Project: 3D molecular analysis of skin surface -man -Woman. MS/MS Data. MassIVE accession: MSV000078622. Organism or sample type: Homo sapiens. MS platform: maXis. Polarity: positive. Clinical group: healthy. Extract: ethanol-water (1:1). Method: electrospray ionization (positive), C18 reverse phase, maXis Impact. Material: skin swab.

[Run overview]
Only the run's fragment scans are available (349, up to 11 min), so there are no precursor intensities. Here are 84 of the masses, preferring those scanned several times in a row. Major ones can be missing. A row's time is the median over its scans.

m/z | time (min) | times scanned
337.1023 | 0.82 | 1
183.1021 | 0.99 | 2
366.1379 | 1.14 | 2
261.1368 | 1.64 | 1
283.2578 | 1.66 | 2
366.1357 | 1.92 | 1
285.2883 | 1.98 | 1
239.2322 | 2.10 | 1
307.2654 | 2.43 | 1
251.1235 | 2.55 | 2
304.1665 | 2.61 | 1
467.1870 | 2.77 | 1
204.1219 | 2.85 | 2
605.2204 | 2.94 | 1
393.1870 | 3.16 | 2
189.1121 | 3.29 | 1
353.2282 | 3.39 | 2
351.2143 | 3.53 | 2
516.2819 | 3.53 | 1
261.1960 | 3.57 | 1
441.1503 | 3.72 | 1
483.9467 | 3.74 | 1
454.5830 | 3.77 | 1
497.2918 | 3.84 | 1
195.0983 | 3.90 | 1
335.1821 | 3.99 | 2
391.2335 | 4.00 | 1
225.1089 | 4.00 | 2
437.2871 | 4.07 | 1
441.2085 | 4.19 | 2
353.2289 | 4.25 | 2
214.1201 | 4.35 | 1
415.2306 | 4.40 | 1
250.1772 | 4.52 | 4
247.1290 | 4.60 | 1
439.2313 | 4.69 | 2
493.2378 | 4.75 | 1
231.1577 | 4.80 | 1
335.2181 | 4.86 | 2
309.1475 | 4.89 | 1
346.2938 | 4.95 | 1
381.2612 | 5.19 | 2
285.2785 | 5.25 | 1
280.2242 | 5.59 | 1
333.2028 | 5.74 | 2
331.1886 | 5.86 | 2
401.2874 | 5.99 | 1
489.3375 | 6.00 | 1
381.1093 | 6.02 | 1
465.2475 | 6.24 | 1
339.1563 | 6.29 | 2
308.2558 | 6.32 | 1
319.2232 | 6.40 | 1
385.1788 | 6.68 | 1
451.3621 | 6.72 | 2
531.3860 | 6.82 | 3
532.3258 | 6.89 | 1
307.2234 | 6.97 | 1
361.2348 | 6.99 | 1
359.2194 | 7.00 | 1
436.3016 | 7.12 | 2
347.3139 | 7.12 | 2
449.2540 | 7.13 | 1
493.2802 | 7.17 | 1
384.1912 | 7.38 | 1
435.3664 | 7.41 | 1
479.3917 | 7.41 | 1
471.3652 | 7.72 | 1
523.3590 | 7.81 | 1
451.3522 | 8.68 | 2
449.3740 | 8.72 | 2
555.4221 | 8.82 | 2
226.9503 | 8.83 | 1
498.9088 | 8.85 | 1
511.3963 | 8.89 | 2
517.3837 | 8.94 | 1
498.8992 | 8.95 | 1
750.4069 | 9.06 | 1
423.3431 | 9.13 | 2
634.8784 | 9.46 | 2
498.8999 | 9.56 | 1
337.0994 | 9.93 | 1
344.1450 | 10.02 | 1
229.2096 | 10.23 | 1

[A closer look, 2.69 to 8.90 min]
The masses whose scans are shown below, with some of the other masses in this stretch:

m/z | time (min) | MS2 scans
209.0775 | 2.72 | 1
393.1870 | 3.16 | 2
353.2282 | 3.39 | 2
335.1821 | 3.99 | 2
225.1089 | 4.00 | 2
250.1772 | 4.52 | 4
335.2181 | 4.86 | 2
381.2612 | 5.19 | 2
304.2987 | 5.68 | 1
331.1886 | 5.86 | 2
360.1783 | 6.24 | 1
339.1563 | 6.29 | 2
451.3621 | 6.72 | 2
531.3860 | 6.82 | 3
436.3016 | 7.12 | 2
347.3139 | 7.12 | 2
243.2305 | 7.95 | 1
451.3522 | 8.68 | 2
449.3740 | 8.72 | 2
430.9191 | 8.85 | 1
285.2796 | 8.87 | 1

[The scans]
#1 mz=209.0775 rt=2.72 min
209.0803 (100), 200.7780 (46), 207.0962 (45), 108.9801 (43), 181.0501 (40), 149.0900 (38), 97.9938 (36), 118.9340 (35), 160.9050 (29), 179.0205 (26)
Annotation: Ion formula probably C9H14NaO4+. Another ion of the same compound would help confirm this. Much of the strong signal is not assigned to this ion.

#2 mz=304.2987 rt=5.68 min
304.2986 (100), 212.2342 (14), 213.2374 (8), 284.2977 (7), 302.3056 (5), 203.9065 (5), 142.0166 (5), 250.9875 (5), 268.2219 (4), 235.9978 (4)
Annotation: Ion formula probably C21H38N+.

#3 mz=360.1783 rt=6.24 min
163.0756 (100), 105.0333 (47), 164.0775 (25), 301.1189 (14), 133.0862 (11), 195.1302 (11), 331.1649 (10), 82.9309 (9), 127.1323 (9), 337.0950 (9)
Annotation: Ion formula probably C20H26NO5+. Confidence 0.58.
Ranked candidates for C20H22O5 [M+NH4]+: Di(propylene glycol) dibenzoate, CC(COCC(C)OC(=O)c1ccccc1)OC(=O)c1ccccc1 0.14 | something else 0.86
Peak assignments: m/z 105.0333 C7H5O+ | m/z 163.0756 C10H11O2+

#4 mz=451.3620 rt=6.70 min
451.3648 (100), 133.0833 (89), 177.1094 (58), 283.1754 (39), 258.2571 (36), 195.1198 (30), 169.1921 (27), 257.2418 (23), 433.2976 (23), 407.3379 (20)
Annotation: Ion C24H51O7+, likely [M+H]+ of C24H50O7; structure open. Much of the strong signal is not assigned to this ion.

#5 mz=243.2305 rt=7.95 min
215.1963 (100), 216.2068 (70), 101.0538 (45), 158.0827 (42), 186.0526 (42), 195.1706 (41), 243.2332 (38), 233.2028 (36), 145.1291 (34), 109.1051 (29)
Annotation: Ion formula probably C15H31O2+. A better scan would help confirm this. Much of the strong signal is not assigned to this ion.

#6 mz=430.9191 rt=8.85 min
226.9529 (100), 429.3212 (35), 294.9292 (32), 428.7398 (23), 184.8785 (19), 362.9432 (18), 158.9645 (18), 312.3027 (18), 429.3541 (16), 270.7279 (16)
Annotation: Likely inorganic or metal-containing ion. Confidence 0.65.

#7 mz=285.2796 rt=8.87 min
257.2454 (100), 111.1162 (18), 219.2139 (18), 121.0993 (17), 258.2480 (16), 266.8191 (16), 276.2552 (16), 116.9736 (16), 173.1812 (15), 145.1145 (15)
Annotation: Tentatively ethyl hexadecanoate, CCCCCCCCCCCCCCCC(=O)OCC or a related isomer (C18H36O2, [M+H]+). Much of the strong signal is not assigned to this ion.

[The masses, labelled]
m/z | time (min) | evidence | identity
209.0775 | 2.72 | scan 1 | tentatively C9H14NaO4+ (the spectrum may be mixed)
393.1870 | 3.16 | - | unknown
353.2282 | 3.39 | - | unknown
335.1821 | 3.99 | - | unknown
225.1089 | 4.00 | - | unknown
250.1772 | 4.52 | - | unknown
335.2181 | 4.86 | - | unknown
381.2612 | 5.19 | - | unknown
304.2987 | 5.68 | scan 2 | tentatively C21H38N+
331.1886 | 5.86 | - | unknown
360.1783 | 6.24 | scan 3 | tentatively C20H26NO5+
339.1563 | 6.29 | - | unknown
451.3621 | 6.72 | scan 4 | probably C24H50O7 [M+H]+ (the spectrum may be mixed)
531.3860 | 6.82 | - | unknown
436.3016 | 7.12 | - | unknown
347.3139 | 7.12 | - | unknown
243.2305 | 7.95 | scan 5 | tentatively C15H31O2+ (the spectrum may be mixed)
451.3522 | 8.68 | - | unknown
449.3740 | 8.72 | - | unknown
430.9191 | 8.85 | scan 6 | probably an inorganic or metal-containing ion
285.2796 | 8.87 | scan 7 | tentatively ethyl hexadecanoate or an isomer, C18H36O2 [M+H]+ (the spectrum may be mixed)